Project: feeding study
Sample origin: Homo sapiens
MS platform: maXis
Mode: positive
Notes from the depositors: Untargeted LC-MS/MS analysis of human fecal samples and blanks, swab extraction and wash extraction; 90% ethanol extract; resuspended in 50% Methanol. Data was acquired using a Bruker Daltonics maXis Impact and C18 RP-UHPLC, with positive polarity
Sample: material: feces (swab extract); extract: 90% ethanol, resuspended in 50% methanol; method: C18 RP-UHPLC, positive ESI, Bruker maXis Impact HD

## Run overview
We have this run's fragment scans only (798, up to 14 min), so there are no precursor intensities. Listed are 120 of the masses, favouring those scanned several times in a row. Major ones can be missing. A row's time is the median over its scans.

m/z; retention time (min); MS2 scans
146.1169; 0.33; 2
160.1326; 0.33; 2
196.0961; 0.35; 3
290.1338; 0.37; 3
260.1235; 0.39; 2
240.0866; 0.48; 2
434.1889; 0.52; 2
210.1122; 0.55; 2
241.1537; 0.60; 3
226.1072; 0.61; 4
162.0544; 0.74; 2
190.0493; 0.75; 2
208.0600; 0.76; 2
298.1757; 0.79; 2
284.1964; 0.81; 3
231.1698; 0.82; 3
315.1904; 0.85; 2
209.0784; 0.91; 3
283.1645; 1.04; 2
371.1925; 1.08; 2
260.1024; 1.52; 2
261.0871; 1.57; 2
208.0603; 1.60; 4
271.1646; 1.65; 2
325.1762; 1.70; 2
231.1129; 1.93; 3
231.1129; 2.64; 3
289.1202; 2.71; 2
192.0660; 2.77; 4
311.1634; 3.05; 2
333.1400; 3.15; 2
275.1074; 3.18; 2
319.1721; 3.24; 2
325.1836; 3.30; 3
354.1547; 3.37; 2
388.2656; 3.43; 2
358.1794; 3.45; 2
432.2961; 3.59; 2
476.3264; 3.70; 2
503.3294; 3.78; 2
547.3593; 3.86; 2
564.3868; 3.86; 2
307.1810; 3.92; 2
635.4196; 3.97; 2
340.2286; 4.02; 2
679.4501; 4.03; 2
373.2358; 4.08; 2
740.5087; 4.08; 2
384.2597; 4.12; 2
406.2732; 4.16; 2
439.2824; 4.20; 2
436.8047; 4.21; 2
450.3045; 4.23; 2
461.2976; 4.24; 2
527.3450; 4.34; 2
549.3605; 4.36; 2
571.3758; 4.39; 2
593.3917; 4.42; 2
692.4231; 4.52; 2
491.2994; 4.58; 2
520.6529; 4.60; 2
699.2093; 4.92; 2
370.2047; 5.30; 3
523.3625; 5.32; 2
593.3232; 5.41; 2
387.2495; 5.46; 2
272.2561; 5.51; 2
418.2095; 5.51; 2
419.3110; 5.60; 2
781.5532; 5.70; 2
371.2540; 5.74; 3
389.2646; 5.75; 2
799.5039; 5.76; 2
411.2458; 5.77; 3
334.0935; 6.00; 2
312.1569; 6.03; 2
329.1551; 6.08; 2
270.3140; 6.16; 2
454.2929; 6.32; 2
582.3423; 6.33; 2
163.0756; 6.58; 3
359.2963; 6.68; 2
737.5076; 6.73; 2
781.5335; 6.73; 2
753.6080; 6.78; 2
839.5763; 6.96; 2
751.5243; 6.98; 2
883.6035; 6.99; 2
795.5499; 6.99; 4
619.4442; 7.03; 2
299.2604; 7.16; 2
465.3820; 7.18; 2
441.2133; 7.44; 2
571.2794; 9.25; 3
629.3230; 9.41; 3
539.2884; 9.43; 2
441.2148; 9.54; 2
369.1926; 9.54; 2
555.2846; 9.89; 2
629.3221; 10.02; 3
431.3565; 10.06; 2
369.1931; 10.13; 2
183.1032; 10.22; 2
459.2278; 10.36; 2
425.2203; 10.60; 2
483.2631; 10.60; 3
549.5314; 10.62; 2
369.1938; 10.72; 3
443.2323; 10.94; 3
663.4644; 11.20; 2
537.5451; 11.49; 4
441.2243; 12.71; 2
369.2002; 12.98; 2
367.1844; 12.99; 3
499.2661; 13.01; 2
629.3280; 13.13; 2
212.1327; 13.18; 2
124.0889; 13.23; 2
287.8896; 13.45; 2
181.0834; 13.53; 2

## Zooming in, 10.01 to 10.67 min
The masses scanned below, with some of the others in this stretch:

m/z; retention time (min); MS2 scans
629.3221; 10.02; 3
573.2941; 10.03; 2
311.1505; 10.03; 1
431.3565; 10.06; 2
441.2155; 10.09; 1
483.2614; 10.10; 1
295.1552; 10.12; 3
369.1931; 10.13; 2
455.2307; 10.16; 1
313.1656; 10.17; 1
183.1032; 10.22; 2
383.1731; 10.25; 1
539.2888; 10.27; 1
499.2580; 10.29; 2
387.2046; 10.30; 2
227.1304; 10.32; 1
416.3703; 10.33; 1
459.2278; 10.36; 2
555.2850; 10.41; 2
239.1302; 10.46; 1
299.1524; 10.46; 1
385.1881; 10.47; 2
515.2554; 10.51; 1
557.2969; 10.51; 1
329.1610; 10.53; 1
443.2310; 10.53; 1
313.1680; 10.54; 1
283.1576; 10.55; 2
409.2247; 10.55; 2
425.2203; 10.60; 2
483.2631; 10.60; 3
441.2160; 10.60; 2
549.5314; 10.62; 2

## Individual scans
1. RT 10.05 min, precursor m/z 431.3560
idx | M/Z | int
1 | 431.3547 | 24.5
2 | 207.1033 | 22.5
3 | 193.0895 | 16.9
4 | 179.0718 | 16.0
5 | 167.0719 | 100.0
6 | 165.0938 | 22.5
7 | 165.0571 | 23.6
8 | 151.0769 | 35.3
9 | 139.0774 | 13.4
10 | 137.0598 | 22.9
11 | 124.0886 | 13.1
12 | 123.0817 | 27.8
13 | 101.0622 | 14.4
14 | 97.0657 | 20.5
Candidate ion formulas, none certain: C25H51O3S+ 0.26.

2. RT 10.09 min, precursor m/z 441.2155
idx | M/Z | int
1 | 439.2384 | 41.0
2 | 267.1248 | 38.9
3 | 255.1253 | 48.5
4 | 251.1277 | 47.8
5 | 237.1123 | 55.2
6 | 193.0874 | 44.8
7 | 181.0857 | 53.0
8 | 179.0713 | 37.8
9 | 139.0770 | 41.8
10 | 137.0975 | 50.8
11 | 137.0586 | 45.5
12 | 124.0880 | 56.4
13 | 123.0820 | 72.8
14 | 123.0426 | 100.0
Fragments with one fitting formula: 137.0975 C9H13O+. Candidate ion formulas, none certain: C22H33O9+ 0.09.

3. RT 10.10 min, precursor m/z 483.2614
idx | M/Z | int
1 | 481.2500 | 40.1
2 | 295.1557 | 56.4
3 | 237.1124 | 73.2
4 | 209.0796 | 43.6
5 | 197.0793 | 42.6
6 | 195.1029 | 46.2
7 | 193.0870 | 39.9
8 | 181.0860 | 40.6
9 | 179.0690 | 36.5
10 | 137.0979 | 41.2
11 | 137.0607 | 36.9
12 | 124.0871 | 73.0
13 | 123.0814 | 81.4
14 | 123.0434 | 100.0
Unknown.

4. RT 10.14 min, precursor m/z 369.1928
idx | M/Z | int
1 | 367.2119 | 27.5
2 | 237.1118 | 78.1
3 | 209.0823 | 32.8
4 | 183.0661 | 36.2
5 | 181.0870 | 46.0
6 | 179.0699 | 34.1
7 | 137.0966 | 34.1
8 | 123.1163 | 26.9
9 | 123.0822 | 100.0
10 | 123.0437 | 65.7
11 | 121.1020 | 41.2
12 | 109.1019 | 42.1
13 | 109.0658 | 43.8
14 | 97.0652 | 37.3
Ion formula probably C19H29O7+. The call may need more than this one scan. (p = 0.74).
Peak formulas, by exact mass:
- 97.0652 C6H9O+
- 109.0658 C7H9O+
- 109.1019 C8H13+
- 121.1020 C9H13+
- 123.0437 C7H7O2+
- 123.1163 C9H15+
- 137.0966 C9H13O+
- 179.0699 C10H11O3+ (C9H18O4 lost)
- 181.0870 C10H13O3+ (C9H16O4 lost)
- 183.0661 C9H11O4+ (C10H18O3 lost)
- 209.0823 C11H13O4+ (C8H16O3 lost)
- 237.1118 C13H17O4+ (C6H12O3 lost)

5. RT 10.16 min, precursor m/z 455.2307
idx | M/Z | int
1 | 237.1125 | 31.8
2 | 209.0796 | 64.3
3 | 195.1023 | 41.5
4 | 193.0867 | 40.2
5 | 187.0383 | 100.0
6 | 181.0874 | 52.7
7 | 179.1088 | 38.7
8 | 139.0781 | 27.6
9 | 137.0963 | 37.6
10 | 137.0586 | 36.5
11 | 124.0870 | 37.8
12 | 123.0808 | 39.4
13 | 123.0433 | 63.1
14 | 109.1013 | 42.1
Unknown.

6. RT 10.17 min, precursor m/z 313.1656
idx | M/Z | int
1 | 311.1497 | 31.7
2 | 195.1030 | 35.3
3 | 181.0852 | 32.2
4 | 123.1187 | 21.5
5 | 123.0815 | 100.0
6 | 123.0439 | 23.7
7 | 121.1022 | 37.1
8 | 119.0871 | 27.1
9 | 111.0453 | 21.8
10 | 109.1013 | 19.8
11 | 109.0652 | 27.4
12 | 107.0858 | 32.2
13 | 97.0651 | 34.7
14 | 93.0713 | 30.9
Ion formula probably C14H26NaO6+. The call may need more than this one scan. (p = 0.57).
Peak formulas, by exact mass:
- 93.0713 C7H9+
- 97.0651 C6H9O+
- 107.0858 C8H11+
- 109.0652 C7H9O+
- 109.1013 C8H13+
- 111.0453 C6H7O2+
- 119.0871 C9H11+
- 121.1022 C9H13+
- 123.0439 C7H7O2+
- 181.0852 C8H14NaO3+ (C6H12O3 lost)
- 195.1030 C11H15O3+

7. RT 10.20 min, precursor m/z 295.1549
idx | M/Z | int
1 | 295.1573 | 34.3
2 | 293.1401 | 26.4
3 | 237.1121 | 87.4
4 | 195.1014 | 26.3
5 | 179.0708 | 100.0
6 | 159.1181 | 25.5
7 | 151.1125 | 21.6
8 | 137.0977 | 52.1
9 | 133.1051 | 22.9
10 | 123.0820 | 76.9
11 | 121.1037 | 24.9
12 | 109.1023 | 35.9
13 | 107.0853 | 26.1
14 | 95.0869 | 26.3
Candidate ion formulas, none certain: C16H23O5+ 0.60. Top candidate: [M+H]+ of C16H22O5. If C16H23O5+: peaks explained: 237.1121 C13H17O4+, 195.1014 C11H15O3+, 179.0708 C10H11O3+, 159.1181 C12H15+, 151.1125 C10H15O+, 137.0977 C9H13O+, 109.1023 C8H13+, 107.0853 C8H11+, 95.0869 C7H11+. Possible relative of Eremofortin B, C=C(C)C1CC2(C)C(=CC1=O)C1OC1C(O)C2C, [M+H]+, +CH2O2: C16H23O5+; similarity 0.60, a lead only.

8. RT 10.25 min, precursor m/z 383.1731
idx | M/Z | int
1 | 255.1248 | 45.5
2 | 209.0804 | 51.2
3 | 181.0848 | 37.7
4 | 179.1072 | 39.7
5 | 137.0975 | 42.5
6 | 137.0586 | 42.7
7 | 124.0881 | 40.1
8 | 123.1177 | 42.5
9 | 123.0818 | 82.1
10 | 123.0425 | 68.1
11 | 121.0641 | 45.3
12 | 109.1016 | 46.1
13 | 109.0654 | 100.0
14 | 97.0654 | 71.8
Ion formula probably C19H27O8+. The call may need more than this one scan. (p = 0.59).
Peak formulas, by exact mass:
- 97.0654 C6H9O+
- 109.0654 C7H9O+
- 109.1016 C8H13+
- 121.0641 C8H9O+
- 123.0425 C7H7O2+
- 123.1177 C9H15+
- 137.0586 C8H9O2+
- 137.0975 C9H13O+
- 179.1072 C11H15O2+
- 181.0848 C10H13O3+
- 209.0804 C11H13O4+ (C8H14O4 lost)
- 255.1248 C13H19O5+ (C6H8O3 lost)

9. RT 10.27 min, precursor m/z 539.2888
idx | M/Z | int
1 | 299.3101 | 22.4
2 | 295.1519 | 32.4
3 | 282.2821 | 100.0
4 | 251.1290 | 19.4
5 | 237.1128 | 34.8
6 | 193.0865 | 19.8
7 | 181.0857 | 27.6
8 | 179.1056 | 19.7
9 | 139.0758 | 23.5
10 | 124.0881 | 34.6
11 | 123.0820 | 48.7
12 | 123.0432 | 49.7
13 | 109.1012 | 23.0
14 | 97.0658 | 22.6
No annotation.

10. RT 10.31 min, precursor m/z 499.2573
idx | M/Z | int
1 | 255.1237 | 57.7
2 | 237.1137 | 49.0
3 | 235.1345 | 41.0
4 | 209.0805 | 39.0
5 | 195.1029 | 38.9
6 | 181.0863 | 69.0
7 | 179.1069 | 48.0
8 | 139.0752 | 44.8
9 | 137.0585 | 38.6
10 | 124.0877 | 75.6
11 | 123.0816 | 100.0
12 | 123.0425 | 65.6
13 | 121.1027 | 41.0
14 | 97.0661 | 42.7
Ion formula probably C23H40NaO10+. (p = 0.56).
Peak formulas, by exact mass:
- 97.0661 C6H9O+
- 121.1027 C9H13+
- 139.0752 C8H11O2+
- 179.1069 C11H15O2+
- 181.0863 C10H13O3+
- 195.1029 C11H15O3+
- 235.1345 C14H19O3+
- 237.1137 C13H17O4+
- 255.1237 C13H19O5+

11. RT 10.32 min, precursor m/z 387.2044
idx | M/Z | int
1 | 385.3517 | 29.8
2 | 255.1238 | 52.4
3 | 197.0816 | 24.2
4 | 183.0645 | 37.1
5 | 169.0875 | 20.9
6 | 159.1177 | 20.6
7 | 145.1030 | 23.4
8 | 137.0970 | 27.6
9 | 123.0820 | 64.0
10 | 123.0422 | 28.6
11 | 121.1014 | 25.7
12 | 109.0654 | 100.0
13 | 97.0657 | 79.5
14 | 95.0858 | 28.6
Fragments with one fitting formula: 121.1014 C9H13+, 95.0858 C7H11+.

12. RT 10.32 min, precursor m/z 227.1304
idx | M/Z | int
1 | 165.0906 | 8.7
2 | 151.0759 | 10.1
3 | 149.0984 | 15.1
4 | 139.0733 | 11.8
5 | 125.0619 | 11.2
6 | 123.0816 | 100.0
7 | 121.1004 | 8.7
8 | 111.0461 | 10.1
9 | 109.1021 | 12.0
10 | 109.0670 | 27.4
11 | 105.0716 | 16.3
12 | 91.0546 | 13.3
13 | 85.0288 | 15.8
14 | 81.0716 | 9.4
Ion formula probably C12H19O4+. A better scan would help confirm this. (p = 0.77).
Peak formulas, by exact mass:
- 81.0716 C6H9+ (C6H10O4 lost)
- 85.0288 C4H5O2+ (C8H14O2 lost)
- 91.0546 C7H7+ (C5H12O4 lost)
- 109.1021 C8H13+ (C4H6O4 lost)
- 121.1004 C9H13+ (C3H6O4 lost)
- 151.0759 C9H11O2+ (C3H8O2 lost)
- 165.0906 C10H13O2+ (C2H6O2 lost)

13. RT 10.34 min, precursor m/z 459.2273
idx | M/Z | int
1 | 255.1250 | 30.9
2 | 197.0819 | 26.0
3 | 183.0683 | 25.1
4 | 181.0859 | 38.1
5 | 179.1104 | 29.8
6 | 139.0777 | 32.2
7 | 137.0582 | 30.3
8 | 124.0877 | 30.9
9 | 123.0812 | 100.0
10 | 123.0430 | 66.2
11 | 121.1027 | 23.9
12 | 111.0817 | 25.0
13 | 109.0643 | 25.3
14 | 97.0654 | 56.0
Fragments with one fitting formula: 121.1027 C9H13+, 111.0817 C7H11O+.

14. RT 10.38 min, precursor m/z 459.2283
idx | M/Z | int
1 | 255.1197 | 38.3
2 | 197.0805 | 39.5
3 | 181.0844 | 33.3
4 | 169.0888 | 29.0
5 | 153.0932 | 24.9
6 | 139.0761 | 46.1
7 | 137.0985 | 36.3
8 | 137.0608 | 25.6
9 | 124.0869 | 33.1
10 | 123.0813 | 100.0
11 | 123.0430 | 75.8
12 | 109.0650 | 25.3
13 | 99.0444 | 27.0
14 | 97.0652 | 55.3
Not annotated.

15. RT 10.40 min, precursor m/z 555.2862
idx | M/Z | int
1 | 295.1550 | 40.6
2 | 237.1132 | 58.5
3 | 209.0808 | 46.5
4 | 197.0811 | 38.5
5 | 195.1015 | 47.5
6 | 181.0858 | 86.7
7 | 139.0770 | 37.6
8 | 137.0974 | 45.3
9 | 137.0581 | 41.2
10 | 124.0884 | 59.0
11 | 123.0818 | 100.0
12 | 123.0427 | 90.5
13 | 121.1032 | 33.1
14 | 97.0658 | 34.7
Fragments with one fitting formula: 137.0974 C9H13O+.

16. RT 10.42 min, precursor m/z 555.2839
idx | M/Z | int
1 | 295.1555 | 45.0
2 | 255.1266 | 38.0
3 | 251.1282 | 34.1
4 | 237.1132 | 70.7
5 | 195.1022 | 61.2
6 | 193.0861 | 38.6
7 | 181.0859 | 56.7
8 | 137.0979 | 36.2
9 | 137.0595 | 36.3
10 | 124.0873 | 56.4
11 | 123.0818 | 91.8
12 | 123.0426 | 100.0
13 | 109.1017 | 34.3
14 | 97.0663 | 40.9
Ion formula probably C25H47O11S+. The call may need more than this one scan. (p = 0.52).
Peak formulas, by exact mass:
- 97.0663 C6H9O+
- 109.1017 C8H13+
- 123.0426 C7H7O2+
- 137.0595 C8H9O2+
- 181.0859 C10H13O3+
- 193.0861 C11H13O3+
- 195.1022 C11H15O3+
- 251.1282 C14H19O4+
- 255.1266 C10H23O5S+

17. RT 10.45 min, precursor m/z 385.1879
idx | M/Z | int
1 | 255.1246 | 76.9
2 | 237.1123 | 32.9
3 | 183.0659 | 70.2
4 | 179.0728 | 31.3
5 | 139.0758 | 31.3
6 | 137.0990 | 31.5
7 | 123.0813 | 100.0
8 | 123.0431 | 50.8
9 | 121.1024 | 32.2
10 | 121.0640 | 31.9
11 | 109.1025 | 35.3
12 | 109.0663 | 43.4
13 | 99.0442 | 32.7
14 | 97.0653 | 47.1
Fragments with one fitting formula: 121.1024 C9H13+, 109.1025 C8H13+, 109.0663 C7H9O+. Candidate ion formulas, none certain: C20H25N4O4+ 0.37; C19H29O8+ 0.25.

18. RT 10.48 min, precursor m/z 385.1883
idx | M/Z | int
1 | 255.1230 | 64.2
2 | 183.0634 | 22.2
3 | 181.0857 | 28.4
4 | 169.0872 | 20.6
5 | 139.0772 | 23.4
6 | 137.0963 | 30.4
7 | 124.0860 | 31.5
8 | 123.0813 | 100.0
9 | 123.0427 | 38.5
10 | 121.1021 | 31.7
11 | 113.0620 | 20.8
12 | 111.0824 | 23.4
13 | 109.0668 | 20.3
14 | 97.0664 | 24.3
Fragments with one fitting formula: 121.1021 C9H13+, 97.0664 C6H9O+. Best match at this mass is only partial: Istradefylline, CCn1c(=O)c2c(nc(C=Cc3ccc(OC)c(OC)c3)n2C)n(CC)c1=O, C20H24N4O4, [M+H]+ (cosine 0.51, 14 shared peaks).

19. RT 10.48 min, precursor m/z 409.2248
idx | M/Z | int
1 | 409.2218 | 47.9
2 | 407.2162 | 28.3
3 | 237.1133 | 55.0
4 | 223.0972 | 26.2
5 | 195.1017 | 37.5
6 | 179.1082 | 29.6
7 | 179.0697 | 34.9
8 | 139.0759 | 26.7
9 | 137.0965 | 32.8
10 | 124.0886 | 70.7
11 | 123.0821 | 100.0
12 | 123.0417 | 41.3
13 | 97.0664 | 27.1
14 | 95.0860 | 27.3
Fragments with one fitting formula: 97.0664 C6H9O+, 95.0860 C7H11+. Candidate ion formulas, none certain: C23H29N4O3+ 0.12.

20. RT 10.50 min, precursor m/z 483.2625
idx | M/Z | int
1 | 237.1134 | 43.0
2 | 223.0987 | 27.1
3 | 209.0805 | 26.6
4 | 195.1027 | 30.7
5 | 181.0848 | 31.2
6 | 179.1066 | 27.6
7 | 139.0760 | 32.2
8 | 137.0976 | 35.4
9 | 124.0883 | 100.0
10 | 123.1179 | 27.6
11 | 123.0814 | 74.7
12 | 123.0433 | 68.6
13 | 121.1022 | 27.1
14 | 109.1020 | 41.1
Fragments with one fitting formula: 137.0976 C9H13O+, 123.1179 C9H15+, 121.1022 C9H13+, 109.1020 C8H13+. Candidate ion formulas, none certain: C25H39O9+ 0.11.

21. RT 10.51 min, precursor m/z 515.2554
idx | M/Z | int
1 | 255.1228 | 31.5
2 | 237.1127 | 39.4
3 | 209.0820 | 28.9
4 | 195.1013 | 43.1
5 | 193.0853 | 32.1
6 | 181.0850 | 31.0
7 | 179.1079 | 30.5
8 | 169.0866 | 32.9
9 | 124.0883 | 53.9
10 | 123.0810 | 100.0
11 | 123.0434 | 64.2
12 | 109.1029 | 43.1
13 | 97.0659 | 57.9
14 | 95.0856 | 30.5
Fragments with one fitting formula: 109.1029 C8H13+.

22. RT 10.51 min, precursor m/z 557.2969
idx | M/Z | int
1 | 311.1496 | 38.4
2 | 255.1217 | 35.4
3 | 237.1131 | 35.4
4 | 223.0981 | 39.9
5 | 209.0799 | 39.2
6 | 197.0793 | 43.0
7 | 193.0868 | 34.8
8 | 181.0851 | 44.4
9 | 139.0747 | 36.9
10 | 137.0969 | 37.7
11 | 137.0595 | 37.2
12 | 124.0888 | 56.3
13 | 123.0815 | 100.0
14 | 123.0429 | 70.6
Unassigned.

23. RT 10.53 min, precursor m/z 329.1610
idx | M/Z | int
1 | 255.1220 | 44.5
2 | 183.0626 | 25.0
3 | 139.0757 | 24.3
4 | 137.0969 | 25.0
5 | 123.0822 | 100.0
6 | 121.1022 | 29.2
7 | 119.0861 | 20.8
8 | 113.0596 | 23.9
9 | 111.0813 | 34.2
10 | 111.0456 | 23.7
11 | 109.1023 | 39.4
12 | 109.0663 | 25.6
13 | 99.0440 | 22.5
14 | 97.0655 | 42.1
Fragments with one fitting formula: 121.1022 C9H13+, 119.0861 C9H11+, 111.0456 C6H7O2+, 109.1023 C8H13+, 109.0663 C7H9O+.

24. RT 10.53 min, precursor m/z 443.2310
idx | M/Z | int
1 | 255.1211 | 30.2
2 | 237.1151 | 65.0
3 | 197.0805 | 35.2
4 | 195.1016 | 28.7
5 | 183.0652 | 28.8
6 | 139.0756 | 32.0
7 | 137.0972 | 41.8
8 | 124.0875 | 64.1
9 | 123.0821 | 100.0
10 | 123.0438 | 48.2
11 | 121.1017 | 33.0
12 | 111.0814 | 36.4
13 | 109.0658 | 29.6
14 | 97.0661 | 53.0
Fragments with one fitting formula: 121.1017 C9H13+, 97.0661 C6H9O+.

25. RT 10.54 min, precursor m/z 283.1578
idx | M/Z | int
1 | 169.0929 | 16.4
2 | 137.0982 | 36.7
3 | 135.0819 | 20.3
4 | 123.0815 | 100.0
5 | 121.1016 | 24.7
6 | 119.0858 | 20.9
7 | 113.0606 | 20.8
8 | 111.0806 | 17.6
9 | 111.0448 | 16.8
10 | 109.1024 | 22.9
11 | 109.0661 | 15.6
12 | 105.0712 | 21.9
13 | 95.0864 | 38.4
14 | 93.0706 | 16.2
Ion formula probably C15H23O5+. (p = 0.70).
Peak formulas, by exact mass:
- 93.0706 C7H9+ (C8H14O5 lost)
- 95.0864 C7H11+ (C8H12O5 lost)
- 105.0712 C8H9+ (C7H14O5 lost)
- 109.0661 C7H9O+ (C8H14O4 lost)
- 109.1024 C8H13+ (C7H10O5 lost)
- 111.0448 C6H7O2+ (C9H16O3 lost)
- 111.0806 C7H11O+ (C8H12O4 lost)
- 113.0606 C6H9O2+ (C9H14O3 lost)
- 119.0858 C9H11+ (C6H12O5 lost)
- 121.1016 C9H13+ (C6H10O5 lost)
- 135.0819 C9H11O+ (C6H12O4 lost)

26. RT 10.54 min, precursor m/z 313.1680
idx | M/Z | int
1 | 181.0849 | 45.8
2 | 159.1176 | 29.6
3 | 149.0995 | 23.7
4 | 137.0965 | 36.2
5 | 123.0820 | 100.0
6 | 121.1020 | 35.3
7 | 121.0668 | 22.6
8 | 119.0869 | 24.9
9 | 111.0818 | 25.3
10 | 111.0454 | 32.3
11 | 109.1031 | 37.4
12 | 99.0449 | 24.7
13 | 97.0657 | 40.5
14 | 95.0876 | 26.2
Fragments with one fitting formula: 159.1176 C12H15+, 121.1020 C9H13+, 111.0818 C7H11O+, 111.0454 C6H7O2+.

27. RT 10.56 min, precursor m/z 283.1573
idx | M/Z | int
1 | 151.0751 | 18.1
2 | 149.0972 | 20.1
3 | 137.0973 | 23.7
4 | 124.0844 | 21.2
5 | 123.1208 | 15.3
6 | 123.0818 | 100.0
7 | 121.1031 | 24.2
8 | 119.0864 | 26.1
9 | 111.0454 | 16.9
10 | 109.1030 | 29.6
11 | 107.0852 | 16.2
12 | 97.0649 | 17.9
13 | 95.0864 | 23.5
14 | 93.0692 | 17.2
Likely artemisinin, CC1CCC2C(C)C(=O)OC3OC4(C)CCC1C32OO4 (C15H22O5, [M+H]+). (p = 0.71).
Peak formulas, by exact mass:
- 93.0692 C7H9+ (C8H14O5 lost)
- 95.0864 C7H11+ (C8H12O5 lost)
- 97.0649 C6H9O+ (C9H14O4 lost)
- 107.0852 C8H11+ (C7H12O5 lost)
- 111.0454 C6H7O2+ (C9H16O3 lost)
- 119.0864 C9H11+ (C6H12O5 lost)
- 137.0973 C9H13O+ (C6H10O4 lost)
- 149.0972 C10H13O+ (C5H10O4 lost)
- 151.0751 C9H11O2+ (C6H12O3 lost)
Ranked candidates for C15H22O5 [M+H]+:
- artemisinin, CC1CCC2C(C)C(=O)OC3OC4(C)CCC1C32OO4 0.71
- CC1CCC2CC(=O)OC3(C)OC4(C)CCC1C23OO4 0.05
- CC1CCC23OOC(C)(O2)C2OC3(C1)C(C)C(=O)C2C 0.04
- CC1COC2OC3(C)CCC4C(C)C(=O)CC1C24OO3 0.03
- other 0.17

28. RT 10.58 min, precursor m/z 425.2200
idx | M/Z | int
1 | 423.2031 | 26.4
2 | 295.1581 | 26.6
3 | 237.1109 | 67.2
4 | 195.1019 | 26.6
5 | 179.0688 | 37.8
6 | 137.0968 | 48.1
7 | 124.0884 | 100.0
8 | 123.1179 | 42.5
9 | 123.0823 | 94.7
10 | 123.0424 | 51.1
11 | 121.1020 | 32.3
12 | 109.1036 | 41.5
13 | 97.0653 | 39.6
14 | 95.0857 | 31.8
Fragments with one fitting formula: 123.1179 C9H15+, 121.1020 C9H13+.

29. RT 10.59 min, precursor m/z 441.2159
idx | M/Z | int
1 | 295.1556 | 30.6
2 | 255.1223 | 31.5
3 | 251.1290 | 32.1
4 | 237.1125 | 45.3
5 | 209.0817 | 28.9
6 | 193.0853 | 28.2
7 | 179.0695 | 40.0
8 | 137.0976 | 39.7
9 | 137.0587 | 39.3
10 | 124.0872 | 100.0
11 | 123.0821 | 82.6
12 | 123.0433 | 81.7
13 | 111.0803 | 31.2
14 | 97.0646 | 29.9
Neutral losses: C6H10O4 to 295.1556. Fragments with one fitting formula: 137.0976 C9H13O+.

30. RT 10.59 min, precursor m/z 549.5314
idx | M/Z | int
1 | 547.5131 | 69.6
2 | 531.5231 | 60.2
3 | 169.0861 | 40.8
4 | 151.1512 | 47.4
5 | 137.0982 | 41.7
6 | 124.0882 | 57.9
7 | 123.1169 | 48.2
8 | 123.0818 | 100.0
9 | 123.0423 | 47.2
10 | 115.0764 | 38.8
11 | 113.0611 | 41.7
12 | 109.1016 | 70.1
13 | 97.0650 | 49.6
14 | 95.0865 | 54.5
Neutral losses: H2O to 531.5231. Fragments with one fitting formula: 113.0611 C6H9O2+, 109.1016 C8H13+, 95.0865 C7H11+.

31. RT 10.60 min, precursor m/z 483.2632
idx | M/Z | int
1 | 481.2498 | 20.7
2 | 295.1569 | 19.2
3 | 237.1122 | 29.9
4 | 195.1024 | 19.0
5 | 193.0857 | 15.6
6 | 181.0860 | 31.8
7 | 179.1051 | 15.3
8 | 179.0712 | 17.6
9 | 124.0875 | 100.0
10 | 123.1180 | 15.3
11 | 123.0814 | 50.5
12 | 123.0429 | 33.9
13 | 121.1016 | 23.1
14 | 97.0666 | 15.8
Fragments with one fitting formula: 123.1180 C9H15+, 121.1016 C9H13+.

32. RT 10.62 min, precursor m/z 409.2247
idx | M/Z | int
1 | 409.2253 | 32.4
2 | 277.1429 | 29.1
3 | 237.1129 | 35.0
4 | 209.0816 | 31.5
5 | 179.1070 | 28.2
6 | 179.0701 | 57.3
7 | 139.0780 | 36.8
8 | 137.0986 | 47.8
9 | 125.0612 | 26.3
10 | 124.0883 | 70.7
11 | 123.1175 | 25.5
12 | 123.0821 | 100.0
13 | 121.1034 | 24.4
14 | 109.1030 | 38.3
Fragments with one fitting formula: 125.0612 C7H9O2+, 123.1175 C9H15+.

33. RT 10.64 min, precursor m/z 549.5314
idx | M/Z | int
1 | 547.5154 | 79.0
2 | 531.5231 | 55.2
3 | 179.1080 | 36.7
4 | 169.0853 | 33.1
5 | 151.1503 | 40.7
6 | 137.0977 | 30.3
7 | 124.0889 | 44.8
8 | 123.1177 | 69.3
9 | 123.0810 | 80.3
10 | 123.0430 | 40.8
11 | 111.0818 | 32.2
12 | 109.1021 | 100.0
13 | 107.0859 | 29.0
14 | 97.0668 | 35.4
Neutral losses: H2O to 531.5231. Candidate ion formulas, none certain: C35H69N2O2+ 0.50. If C35H69N2O2+: fragments: 531.5231 C35H67N2O+, 179.1080 C11H15O2+, 137.0977 C9H13O+, 123.1177 C9H15+, 123.0430 C7H7O2+, 111.0818 C7H11O+, 109.1021 C8H13+, 107.0859 C8H11+.

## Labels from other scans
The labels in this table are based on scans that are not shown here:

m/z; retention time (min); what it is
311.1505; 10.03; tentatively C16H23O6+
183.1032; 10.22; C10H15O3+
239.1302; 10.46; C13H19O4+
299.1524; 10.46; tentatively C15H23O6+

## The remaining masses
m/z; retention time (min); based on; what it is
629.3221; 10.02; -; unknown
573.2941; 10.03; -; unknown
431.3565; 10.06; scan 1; unknown
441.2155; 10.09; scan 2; unknown
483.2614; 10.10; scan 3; unknown
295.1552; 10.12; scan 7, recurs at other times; unknown (perhaps background, or a peak's tail)
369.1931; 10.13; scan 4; tentatively C19H29O7+
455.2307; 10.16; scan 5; unknown
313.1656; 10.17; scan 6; tentatively C14H26NaO6+
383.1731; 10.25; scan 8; tentatively C19H27O8+
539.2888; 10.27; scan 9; unknown
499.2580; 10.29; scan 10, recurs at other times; tentatively C23H40NaO10+ (perhaps background, or a peak's tail)
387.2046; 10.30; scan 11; unknown
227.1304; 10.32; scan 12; tentatively C12H19O4+
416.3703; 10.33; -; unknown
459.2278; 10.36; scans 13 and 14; unknown
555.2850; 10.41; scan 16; tentatively C25H47O11S+
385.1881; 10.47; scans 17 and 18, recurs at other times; unknown (perhaps background, or a peak's tail)
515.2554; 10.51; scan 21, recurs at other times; unknown (perhaps background, or a peak's tail)
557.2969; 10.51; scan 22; unknown
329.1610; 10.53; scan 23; unknown
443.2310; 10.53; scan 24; unknown
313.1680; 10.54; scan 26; unknown
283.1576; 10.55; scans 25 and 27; likely artemisinin, C15H22O5 [M+H]+
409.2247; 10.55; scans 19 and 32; unknown
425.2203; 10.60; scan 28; unknown
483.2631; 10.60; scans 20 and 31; unknown
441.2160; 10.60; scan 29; unknown
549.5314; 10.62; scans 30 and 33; unknown